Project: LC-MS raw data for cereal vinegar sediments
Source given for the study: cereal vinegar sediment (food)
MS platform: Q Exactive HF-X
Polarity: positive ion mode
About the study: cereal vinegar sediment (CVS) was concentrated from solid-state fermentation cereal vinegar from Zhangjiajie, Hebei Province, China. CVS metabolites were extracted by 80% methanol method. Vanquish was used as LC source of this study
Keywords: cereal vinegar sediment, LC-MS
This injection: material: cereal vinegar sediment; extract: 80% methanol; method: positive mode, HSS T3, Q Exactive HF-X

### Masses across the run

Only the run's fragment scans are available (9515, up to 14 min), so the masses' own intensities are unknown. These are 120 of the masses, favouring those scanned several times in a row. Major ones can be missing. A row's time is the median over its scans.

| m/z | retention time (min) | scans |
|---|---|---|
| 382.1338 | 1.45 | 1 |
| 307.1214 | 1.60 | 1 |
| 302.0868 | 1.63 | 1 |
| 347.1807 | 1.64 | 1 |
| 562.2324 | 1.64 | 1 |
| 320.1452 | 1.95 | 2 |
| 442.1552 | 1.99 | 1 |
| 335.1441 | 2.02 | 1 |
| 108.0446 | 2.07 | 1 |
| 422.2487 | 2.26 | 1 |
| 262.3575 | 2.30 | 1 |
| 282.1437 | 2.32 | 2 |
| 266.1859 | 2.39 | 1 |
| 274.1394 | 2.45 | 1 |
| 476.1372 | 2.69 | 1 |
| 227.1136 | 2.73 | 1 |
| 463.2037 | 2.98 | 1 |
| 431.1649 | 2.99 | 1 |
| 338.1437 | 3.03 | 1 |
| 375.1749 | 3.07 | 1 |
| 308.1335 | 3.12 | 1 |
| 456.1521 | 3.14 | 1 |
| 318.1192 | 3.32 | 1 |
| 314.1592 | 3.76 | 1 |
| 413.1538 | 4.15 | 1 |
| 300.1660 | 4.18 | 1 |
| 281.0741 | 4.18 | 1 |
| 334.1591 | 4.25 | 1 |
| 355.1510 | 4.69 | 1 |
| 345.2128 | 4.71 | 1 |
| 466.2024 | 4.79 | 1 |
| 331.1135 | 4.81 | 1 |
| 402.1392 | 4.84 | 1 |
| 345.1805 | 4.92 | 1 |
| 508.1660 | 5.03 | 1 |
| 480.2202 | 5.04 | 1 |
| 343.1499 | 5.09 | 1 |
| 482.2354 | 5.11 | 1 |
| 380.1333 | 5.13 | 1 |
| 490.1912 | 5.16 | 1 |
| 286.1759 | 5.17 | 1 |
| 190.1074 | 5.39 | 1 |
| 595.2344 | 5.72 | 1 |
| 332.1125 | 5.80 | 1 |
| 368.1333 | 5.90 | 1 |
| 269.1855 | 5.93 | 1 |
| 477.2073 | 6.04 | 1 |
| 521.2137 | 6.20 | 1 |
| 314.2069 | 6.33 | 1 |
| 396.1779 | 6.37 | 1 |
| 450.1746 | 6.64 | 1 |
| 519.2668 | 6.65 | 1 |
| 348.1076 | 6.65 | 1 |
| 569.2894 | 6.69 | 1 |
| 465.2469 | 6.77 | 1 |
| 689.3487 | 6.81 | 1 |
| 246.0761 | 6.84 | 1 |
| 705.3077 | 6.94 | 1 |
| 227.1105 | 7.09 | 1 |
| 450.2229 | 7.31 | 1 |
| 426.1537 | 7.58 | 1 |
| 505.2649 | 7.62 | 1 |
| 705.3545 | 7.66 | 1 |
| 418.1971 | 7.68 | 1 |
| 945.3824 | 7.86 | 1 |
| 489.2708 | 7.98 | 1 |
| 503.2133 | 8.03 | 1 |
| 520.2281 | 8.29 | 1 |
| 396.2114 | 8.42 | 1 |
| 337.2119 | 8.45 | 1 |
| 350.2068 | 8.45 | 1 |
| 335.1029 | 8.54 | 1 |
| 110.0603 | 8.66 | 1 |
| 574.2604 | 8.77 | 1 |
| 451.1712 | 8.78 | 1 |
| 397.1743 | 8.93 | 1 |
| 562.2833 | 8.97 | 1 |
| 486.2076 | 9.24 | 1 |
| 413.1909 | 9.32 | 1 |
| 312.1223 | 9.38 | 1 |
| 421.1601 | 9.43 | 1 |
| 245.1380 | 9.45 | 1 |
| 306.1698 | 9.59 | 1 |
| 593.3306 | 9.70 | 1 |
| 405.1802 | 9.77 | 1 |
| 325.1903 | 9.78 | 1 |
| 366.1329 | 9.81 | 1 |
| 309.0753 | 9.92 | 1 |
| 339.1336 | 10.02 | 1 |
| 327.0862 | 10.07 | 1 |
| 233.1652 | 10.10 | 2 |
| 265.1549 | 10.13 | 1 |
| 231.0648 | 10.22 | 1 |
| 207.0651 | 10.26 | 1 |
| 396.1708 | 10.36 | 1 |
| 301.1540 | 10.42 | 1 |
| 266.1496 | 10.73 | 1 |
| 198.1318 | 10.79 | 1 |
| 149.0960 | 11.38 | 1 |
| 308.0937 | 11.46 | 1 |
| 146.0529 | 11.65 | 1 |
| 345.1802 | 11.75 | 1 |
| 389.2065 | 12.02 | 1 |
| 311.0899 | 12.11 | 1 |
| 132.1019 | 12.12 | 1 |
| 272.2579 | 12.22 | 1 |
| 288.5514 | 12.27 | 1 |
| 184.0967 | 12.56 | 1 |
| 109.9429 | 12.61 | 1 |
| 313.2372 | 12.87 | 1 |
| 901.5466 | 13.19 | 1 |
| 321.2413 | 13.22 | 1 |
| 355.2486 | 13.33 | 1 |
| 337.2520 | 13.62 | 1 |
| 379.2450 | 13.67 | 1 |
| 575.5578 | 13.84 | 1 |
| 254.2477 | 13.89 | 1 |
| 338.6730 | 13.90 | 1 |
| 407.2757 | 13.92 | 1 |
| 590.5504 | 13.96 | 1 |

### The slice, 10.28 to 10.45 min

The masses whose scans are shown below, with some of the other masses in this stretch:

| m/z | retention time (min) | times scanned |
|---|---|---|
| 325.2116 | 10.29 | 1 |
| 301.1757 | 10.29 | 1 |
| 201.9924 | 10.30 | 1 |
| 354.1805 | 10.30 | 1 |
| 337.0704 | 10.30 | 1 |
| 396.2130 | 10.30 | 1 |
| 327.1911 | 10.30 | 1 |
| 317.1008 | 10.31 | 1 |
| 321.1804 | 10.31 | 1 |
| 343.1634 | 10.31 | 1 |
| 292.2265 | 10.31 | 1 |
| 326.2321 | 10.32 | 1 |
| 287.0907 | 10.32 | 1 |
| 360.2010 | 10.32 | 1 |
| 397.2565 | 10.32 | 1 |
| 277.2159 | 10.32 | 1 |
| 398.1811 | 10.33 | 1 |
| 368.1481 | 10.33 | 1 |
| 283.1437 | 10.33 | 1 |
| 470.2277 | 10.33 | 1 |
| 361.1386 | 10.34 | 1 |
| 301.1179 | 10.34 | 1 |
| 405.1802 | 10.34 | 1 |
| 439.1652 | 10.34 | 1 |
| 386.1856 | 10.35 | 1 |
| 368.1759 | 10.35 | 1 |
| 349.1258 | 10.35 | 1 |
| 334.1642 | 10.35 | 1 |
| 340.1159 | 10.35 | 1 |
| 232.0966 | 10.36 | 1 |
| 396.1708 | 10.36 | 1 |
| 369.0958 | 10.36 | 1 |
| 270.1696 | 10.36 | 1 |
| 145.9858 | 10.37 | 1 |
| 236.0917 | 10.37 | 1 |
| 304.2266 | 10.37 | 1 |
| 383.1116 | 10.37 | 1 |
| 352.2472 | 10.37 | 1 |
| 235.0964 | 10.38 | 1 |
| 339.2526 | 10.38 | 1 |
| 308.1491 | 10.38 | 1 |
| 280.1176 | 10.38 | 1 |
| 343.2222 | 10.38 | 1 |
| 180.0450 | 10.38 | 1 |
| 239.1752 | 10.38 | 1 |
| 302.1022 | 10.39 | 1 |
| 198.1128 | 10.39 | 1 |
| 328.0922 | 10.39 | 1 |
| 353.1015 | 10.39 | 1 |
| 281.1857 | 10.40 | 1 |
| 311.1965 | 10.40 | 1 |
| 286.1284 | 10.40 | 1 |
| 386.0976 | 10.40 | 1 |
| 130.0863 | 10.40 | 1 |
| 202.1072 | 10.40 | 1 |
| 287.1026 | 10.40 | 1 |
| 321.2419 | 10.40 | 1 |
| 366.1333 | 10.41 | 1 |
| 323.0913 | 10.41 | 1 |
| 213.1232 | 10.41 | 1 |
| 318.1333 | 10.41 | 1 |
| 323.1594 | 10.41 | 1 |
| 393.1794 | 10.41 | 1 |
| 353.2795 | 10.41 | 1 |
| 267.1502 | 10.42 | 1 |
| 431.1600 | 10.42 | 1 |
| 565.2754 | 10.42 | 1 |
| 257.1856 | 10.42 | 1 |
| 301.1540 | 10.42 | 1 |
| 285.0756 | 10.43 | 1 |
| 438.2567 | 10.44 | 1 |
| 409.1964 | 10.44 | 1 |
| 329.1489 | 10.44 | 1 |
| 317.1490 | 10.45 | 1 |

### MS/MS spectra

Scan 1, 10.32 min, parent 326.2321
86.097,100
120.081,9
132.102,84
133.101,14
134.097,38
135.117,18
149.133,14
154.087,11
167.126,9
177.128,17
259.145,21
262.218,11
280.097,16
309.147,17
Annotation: Ion C18H32NO4+, likely [M+H]+ of C18H31NO4; structure open. Class: Carboxylic acids and derivatives.
Annotated peaks:
86.097 = C5H12N+
120.081 = C8H10N+
132.102 = C6H14NO2+
133.101 = C10H13+
134.097 = C9H12N+
135.117 = C10H15+
149.133 = C11H17+
154.087 = C8H12NO2+
177.128 = C12H17O+
262.218 = C17H28NO+ loss of CH2O2 + H2O

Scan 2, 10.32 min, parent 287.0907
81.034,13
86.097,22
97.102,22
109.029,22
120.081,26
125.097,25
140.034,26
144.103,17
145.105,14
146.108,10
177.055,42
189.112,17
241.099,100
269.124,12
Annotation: Low-mass fragments fit 144.103 C7H14NO2+, 140.034 C6H6NO3+, 125.097 C8H13O+, 120.081 C8H10N+, 109.029 C6H5O2+, 97.102 C7H13+, 86.097 C5H12N+, 81.034 C5H5O+. No formula scored well. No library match.

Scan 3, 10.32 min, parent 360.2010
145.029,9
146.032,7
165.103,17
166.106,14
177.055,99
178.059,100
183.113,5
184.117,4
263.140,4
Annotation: Best ion formula, uncertain: C17H30NO7+. This ion alone may not settle the call. Some main peaks are unassigned, so the spectrum may be mixed.

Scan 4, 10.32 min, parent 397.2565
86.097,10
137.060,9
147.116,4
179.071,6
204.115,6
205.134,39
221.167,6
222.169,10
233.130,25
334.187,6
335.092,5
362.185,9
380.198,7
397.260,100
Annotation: Low-mass fragments fit 86.097 C5H12N+. No formula scored well. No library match.

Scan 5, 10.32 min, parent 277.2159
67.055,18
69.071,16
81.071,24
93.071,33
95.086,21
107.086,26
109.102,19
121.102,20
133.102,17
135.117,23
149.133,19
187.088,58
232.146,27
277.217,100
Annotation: Composition C18H29O2+; not identified further.
Annotated peaks:
67.055 = C5H7+
69.071 = C5H9+
81.071 = C6H9+
93.071 = C7H9+
95.086 = C7H11+
107.086 = C8H11+
109.102 = C8H13+
121.102 = C9H13+
133.102 = C10H13+
135.117 = C10H15+
149.133 = C11H17+
277.217 = C18H29O2+ precursor

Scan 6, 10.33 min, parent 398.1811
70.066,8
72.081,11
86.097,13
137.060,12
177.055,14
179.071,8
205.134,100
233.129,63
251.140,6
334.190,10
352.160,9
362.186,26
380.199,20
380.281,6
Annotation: Low-mass fragments fit 86.097 C5H12N+, 72.081 C4H10N+, 70.066 C4H8N+. No formula scored well. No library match.

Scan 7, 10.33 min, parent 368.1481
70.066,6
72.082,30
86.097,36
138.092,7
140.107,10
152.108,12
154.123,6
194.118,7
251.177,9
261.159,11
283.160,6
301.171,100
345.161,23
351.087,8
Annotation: Low-mass fragments fit 152.108 C9H14NO+, 140.107 C8H14NO+, 138.092 C8H12NO+, 86.097 C5H12N+, 72.082 C4H10N+, 70.066 C4H8N+. No formula scored well. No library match.

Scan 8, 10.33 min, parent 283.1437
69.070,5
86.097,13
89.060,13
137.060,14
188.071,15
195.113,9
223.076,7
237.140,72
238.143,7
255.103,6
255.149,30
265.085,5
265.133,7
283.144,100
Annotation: Neutral losses: CO to 255.149, CH2O2 to 237.140. Low-mass fragments fit 89.060 C4H9O2+, 86.097 C5H12N+, 69.070 C5H9+. No formula scored well. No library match.

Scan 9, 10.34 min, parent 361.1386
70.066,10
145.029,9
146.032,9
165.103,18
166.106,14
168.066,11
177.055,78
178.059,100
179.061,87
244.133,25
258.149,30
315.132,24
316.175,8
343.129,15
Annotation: Formula only (level 4): C18H20N2O6, [M+H]+.
Annotated peaks:
70.066 = C4H8N+
145.029 = C9H5O2+
165.103 = C9H13N2O+
168.066 = C8H10NO3+
177.055 = C10H9O3+
179.061 = C12H7N2+
258.149 = C16H20NO2+
343.129 = C18H19N2O5+ loss of H2O

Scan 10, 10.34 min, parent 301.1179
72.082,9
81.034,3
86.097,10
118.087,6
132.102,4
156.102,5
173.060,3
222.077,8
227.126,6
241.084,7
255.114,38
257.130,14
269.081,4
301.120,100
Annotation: Composition C16H17N2O4+; not identified further.
Annotated peaks:
72.082 = C4H10N+
81.034 = C5H5O+
173.060 = C11H9O2+
222.077 = C11H12NO4+ loss of C5H5N
255.114 = C15H15N2O2+ loss of CH2O2
257.130 = C15H17N2O2+ loss of CO2
301.120 = C16H17N2O4+ precursor

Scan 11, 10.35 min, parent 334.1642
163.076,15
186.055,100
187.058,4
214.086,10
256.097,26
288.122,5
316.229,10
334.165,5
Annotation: Best ion formula, uncertain: C18H24NO5+. The call may need more than this one scan.
Annotated peaks:
163.076 = C10H11O2+
186.055 = C11H8NO2+
214.086 = C13H12NO2+
256.097 = C15H14NO3+
334.165 = C18H24NO5+ precursor

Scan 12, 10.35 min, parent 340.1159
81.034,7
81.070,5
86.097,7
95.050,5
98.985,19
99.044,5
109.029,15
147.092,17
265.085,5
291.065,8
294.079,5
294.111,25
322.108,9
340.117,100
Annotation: Best ion formula, uncertain: C17H19NNaO5+. This ion alone may not settle the call.
Annotated peaks:
81.034 = C5H5O+
81.070 = C6H9+
86.097 = C5H12N+
95.050 = C6H7O+
99.044 = C5H7O2+
109.029 = C6H5O2+
265.085 = C15H14NaO3+ loss of C2H5NO2
294.111 = C16H17NNaO3+ loss of CH2O2
340.117 = C17H19NNaO5+ precursor

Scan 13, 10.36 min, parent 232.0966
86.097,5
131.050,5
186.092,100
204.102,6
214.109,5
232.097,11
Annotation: Composition C13H14NO3+; not identified further.
Annotated peaks:
131.050 = C9H7O+
186.092 = C12H12NO+ loss of CH2O2
204.102 = C12H14NO2+ loss of CO
232.097 = C13H14NO3+ precursor

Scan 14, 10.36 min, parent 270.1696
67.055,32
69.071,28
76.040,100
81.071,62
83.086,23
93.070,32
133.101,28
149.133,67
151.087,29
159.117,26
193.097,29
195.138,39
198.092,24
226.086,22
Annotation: Composition C14H24NO4+; not identified further. Class: Carboxylic acids and derivatives.
Annotated peaks:
67.055 = C5H7+
69.071 = C5H9+
76.040 = C2H6NO2+
81.071 = C6H9+
83.086 = C6H11+
93.070 = C7H9+
133.101 = C10H13+
149.133 = C11H17+
159.117 = C12H15+
195.138 = C12H19O2+ loss of C2H5NO2

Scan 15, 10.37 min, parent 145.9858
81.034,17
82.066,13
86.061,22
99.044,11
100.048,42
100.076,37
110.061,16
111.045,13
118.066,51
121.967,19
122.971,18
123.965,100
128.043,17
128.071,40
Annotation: No formula scored well. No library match.

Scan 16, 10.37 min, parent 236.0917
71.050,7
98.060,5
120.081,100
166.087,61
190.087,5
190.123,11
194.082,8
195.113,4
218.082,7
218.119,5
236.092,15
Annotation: Ion C12H14NO4+, likely [M+H]+ of C12H13NO4; structure open. Class: Carboxylic acids and derivatives.
Annotated peaks:
71.050 = C4H7O+
98.060 = C5H8NO+
120.081 = C8H10N+
166.087 = C9H12NO2+ loss of C3H2O2
190.087 = C11H12NO2+ loss of CH2O2
194.082 = C10H12NO3+ loss of C2H2O
218.082 = C12H12NO3+ loss of H2O
236.092 = C12H14NO4+ precursor
Ranked candidates for C12H13NO4 [M+H]+:
0.17 2-(2-oxopropanoylamino)-3-phenylpropanoic acid, CC(=O)C(=O)NC(Cc1ccccc1)C(=O)O
0.83 not listed

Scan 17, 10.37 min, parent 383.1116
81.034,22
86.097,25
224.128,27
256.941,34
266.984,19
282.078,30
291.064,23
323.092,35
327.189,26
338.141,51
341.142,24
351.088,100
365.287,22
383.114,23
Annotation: Neutral losses: CH4O to 351.088, C2H4O2 to 323.092. Low-mass fragments fit 86.097 C5H12N+, 81.034 C5H5O+. No formula scored well. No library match.

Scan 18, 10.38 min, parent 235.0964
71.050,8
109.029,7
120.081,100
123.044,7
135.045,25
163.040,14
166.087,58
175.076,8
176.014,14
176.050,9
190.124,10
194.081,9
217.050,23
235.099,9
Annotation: Low-mass fragments fit 123.044 C7H7O2+, 109.029 C6H5O2+, 71.050 C4H7O+. No formula scored well. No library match.

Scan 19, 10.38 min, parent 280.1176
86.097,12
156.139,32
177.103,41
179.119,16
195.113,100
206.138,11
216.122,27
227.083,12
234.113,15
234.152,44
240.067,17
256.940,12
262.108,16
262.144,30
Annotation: Composition C14H18NO5+; not identified further. This scan alone may not settle the call. Some main peaks are unassigned, so the spectrum may be mixed.

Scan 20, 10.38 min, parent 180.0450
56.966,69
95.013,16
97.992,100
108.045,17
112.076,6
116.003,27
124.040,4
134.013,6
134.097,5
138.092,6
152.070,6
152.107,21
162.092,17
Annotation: Reads as calcium adduct ion (CaC6H10N3O+).

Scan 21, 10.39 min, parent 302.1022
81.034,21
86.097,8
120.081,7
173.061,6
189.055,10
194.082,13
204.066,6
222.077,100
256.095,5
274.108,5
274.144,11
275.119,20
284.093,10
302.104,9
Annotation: Composition C16H16NO5+; not identified further.
Annotated peaks:
81.034 = C5H5O+
120.081 = C8H10N+
173.061 = C11H9O2+
189.055 = C11H9O3+
194.082 = C10H12NO3+
204.066 = C11H10NO3+ loss of C5H6O2
222.077 = C11H12NO4+ loss of C5H4O
274.108 = C15H16NO4+ loss of CO
284.093 = C16H14NO4+ loss of H2O
302.104 = C16H16NO5+ precursor

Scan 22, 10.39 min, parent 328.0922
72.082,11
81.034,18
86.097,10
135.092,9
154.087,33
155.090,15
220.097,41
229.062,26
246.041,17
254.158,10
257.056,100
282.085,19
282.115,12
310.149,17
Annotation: Level 4: C16H13N3O5 | [M+H]+.
Annotated peaks:
81.034 = C5H5O+
229.062 = C12H9N2O3+ loss of C4H5NO2
246.041 = C12H8NO5+ loss of C4H6N2
257.056 = C13H9N2O4+ loss of C3H5NO

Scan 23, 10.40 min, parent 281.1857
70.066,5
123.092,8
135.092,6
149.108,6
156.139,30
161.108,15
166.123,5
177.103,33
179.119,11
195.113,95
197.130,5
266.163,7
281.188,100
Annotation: Composition C15H25N2O3+; not identified further.
Annotated peaks:
70.066 = C4H8N+
123.092 = C7H11N2+
135.092 = C8H11N2+
149.108 = C9H13N2+
156.139 = C9H18NO+
161.108 = C10H13N2+
166.123 = C10H16NO+
177.103 = C10H13N2O+
179.119 = C10H15N2O+
195.113 = C10H15N2O2+ loss of C5H10O
197.130 = C10H17N2O2+ loss of C5H8O
281.188 = C15H25N2O3+ precursor

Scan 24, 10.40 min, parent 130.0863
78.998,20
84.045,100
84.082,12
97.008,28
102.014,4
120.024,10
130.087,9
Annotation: Composition C6H12NO2+; not identified further.
Annotated peaks:
84.045 = C4H6NO+ loss of C2H6O
84.082 = C5H10N+ loss of CH2O2
130.087 = C6H12NO2+ precursor

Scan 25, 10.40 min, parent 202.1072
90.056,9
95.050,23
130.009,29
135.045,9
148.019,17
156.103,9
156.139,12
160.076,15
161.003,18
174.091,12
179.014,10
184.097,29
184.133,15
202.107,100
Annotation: Best ion formula, uncertain: C9H16NO4+.

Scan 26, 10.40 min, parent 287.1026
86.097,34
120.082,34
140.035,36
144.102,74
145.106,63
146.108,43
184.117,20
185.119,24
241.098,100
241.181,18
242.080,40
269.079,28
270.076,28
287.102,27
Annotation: Neutral losses: NH3 to 270.076, CH2O2 to 241.098. Low-mass fragments fit 144.102 C7H14NO2+, 140.035 C6H6NO3+, 120.082 C8H10N+, 86.097 C5H12N+. No formula scored well. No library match.

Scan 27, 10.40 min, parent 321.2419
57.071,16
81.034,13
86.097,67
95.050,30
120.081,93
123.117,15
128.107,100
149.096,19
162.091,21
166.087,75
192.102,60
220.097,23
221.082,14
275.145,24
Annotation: Low-mass fragments fit 128.107 C7H14NO+, 120.081 C8H10N+, 95.050 C6H7O+, 86.097 C5H12N+, 81.034 C5H5O+, 57.071 C4H9+. No formula scored well. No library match.

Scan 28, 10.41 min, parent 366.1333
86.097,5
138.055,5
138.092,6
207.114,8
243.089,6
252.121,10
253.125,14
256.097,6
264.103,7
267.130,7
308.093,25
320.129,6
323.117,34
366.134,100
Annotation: Best ion formula, uncertain: C21H20NO5+.
Annotated peaks:
86.097 = C5H12N+
138.055 = C7H8NO2+
138.092 = C8H12NO+
243.089 = C14H13NO3+•
256.097 = C15H14NO3+
264.103 = C17H14NO2+
308.093 = C18H14NO4+ loss of C3H6O
320.129 = C20H18NO3+ loss of CH2O2
323.117 = C19H17NO4+•
366.134 = C21H20NO5+ precursor

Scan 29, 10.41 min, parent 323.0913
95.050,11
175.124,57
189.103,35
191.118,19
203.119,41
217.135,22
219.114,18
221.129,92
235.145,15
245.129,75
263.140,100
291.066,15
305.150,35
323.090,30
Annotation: Neutral losses: CH4O to 291.066. Low-mass fragments fit 95.050 C6H7O+. No formula scored well. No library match.

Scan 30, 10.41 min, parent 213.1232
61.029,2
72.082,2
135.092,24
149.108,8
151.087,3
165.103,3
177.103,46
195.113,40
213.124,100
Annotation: Ion C10H17N2O3+, likely [M+H]+ of C10H16N2O3; structure open. Class: Diazines.
Annotated peaks:
61.029 = C2H5O2+
72.082 = C4H10N+
135.092 = C8H11N2+ loss of C2H6O3
149.108 = C9H13N2+ loss of CH2O2 + H2O
151.087 = C8H11N2O+ loss of C2H6O2
165.103 = C9H13N2O+ loss of CH4O2
177.103 = C10H13N2O+ loss of 2 H2O
195.113 = C10H15N2O2+ loss of H2O
213.124 = C10H17N2O3+ precursor
Ranked candidates for C10H16N2O3 [M+H]+:
0.08 Cc1cnc(C)c(CC(O)C(O)CO)n1 (in silico)
0.07 4-(5,6-dimethylpyrazin-2-yl)butane-1,2,3-triol, Cc1ncc(CC(O)C(O)CO)nc1C
0.04 Cc1cnc(CC(O)C(O)CO)c(C)n1 (in silico)
0.81 not listed

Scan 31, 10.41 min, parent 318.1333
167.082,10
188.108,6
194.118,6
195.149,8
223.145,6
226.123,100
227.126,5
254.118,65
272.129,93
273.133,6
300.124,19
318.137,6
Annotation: Ion C17H20NO5+, likely [M+H]+ of C17H19NO5; structure open. Class: Carboxylic acids and derivatives.
Annotated peaks:
188.108 = C12H14NO+
194.118 = C11H16NO2+
226.123 = C15H16NO+ loss of C2H4O4
254.118 = C16H16NO2+ loss of CH2O2 + H2O
272.129 = C16H18NO3+ loss of CH2O2
300.124 = C17H18NO4+ loss of H2O
318.137 = C17H20NO5+ precursor

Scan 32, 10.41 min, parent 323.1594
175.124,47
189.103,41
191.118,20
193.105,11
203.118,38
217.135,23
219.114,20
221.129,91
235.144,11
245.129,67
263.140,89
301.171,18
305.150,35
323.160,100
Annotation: Composition C16H23N2O5+; not identified further.
Annotated peaks:
175.124 = C11H15N2+
189.103 = C11H13N2O+
191.118 = C11H15N2O+
203.118 = C12H15N2O+
217.135 = C13H17N2O+
219.114 = C12H15N2O2+
221.129 = C12H17N2O2+
245.129 = C14H17N2O2+ loss of C2H6O3
263.140 = C14H19N2O3+ loss of C2H4O2
305.150 = C16H21N2O4+ loss of H2O
323.160 = C16H23N2O5+ precursor

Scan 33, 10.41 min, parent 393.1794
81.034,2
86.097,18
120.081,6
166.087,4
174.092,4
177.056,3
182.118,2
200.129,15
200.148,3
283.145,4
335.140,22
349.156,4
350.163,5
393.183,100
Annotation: Best ion formula, uncertain: C23H25N2O4+.
Annotated peaks:
81.034 = C5H5O+
86.097 = C5H12N+
120.081 = C8H10N+
166.087 = C9H12NO2+
174.092 = C11H12NO+
177.056 = C10H9O3+
182.118 = C10H16NO2+
200.129 = C10H18NO3+
283.145 = C17H19N2O2+
335.140 = C20H19N2O3+ loss of C3H6O
349.156 = C21H21N2O3+ loss of C2H4O
350.163 = C21H22N2O3+•
393.183 = C23H25N2O4+ precursor

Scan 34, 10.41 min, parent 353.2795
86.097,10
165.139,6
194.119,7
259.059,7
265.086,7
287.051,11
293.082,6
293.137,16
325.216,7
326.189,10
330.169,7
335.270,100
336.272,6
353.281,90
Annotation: Best ion formula, uncertain: C20H37N2O3+.
Annotated peaks:
86.097 = C5H12N+
165.139 = C10H17N2+
194.119 = C11H16NO2+
335.270 = C20H35N2O2+ loss of H2O
353.281 = C20H37N2O3+ precursor

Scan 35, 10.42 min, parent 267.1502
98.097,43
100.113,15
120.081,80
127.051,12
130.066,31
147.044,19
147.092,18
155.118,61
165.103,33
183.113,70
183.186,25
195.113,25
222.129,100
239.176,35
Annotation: Low-mass fragments fit 147.092 C9H11N2+, 130.066 C9H8N+, 120.081 C8H10N+, 100.113 C6H14N+, 98.097 C6H12N+. No formula scored well. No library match.

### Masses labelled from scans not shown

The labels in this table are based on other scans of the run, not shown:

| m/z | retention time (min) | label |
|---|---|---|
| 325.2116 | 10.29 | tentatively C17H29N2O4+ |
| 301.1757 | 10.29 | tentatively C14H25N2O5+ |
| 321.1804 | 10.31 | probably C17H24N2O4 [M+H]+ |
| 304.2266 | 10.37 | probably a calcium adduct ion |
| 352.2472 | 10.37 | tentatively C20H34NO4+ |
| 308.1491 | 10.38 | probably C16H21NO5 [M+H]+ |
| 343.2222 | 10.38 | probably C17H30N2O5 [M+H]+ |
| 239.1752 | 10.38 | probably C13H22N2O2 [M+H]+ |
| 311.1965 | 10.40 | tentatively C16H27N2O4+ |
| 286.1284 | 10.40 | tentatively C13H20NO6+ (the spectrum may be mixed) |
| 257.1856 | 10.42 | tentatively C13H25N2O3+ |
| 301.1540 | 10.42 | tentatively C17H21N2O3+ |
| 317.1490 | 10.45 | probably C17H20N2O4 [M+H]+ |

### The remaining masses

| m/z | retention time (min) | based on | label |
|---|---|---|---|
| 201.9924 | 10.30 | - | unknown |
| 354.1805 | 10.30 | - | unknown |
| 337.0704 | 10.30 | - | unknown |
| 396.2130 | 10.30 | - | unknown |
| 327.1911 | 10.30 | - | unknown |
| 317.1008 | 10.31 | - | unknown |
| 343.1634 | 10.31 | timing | probably [M+Na]+ of the molecule that gives 321.1804 (C17H24N2O4) |
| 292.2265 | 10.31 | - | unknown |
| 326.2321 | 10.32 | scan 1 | probably C18H31NO4 [M+H]+ |
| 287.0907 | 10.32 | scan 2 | unknown |
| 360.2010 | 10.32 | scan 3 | tentatively C17H30NO7+ (the spectrum may be mixed) |
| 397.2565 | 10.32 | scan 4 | unknown |
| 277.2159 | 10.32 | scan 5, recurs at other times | C18H29O2+ (perhaps background, or a peak's tail) |
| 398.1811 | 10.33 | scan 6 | unknown |
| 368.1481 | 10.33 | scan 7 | unknown |
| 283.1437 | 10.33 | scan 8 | unknown |
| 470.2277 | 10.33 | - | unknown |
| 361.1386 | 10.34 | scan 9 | probably C18H20N2O6 [M+H]+ |
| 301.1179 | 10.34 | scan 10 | C16H17N2O4+ |
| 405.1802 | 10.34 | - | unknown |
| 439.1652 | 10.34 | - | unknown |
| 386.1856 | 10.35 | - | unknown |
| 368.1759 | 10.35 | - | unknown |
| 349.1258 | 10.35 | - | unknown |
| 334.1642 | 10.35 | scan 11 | tentatively C18H24NO5+ |
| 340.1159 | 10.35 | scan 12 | tentatively C17H19NNaO5+ |
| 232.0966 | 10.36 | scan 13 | C13H14NO3+ |
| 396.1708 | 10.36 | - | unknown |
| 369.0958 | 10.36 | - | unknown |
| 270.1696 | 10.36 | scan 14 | C14H24NO4+ |
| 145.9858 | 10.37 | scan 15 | unknown |
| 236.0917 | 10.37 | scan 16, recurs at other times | probably C12H13NO4 [M+H]+ (perhaps background, or a peak's tail) |
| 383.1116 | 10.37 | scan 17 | unknown |
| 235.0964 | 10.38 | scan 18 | unknown |
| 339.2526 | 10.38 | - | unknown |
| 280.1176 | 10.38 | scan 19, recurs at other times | probably C14H18NO5+ (the spectrum may be mixed) (perhaps background, or a peak's tail) |
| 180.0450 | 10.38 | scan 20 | probably a calcium adduct ion |
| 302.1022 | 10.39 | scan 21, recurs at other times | C16H16NO5+ (perhaps background, or a peak's tail) |
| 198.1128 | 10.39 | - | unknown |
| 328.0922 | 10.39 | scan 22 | probably C16H13N3O5 [M+H]+ |
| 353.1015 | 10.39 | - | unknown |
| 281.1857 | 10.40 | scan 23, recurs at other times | C15H25N2O3+ (perhaps background, or a peak's tail) |
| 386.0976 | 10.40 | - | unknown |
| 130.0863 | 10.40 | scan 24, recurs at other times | C6H12NO2+ (perhaps background, or a peak's tail) |
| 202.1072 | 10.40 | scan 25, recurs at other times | tentatively C9H16NO4+ (perhaps background, or a peak's tail) |
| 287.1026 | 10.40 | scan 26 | unknown |
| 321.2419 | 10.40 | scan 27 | unknown |
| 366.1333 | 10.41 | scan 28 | tentatively C21H20NO5+ |
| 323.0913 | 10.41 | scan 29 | unknown |
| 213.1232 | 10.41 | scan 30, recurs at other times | probably C10H16N2O3 [M+H]+ (perhaps background, or a peak's tail) |
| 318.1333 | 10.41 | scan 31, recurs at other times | probably C17H19NO5 [M+H]+ (perhaps background, or a peak's tail) |
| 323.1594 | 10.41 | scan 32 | C16H23N2O5+ |
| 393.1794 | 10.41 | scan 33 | tentatively C23H25N2O4+ |
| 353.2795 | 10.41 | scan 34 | tentatively C20H37N2O3+ |
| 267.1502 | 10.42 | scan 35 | unknown |
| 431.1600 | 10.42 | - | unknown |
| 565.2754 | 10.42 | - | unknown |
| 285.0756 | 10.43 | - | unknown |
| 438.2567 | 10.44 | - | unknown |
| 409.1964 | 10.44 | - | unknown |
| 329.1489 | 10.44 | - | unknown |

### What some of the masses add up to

- At 10.31 min, 2 masses probably come from one molecule, C17H24N2O4: 321.1804 [M+H]+ and 343.1634 [M+Na]+.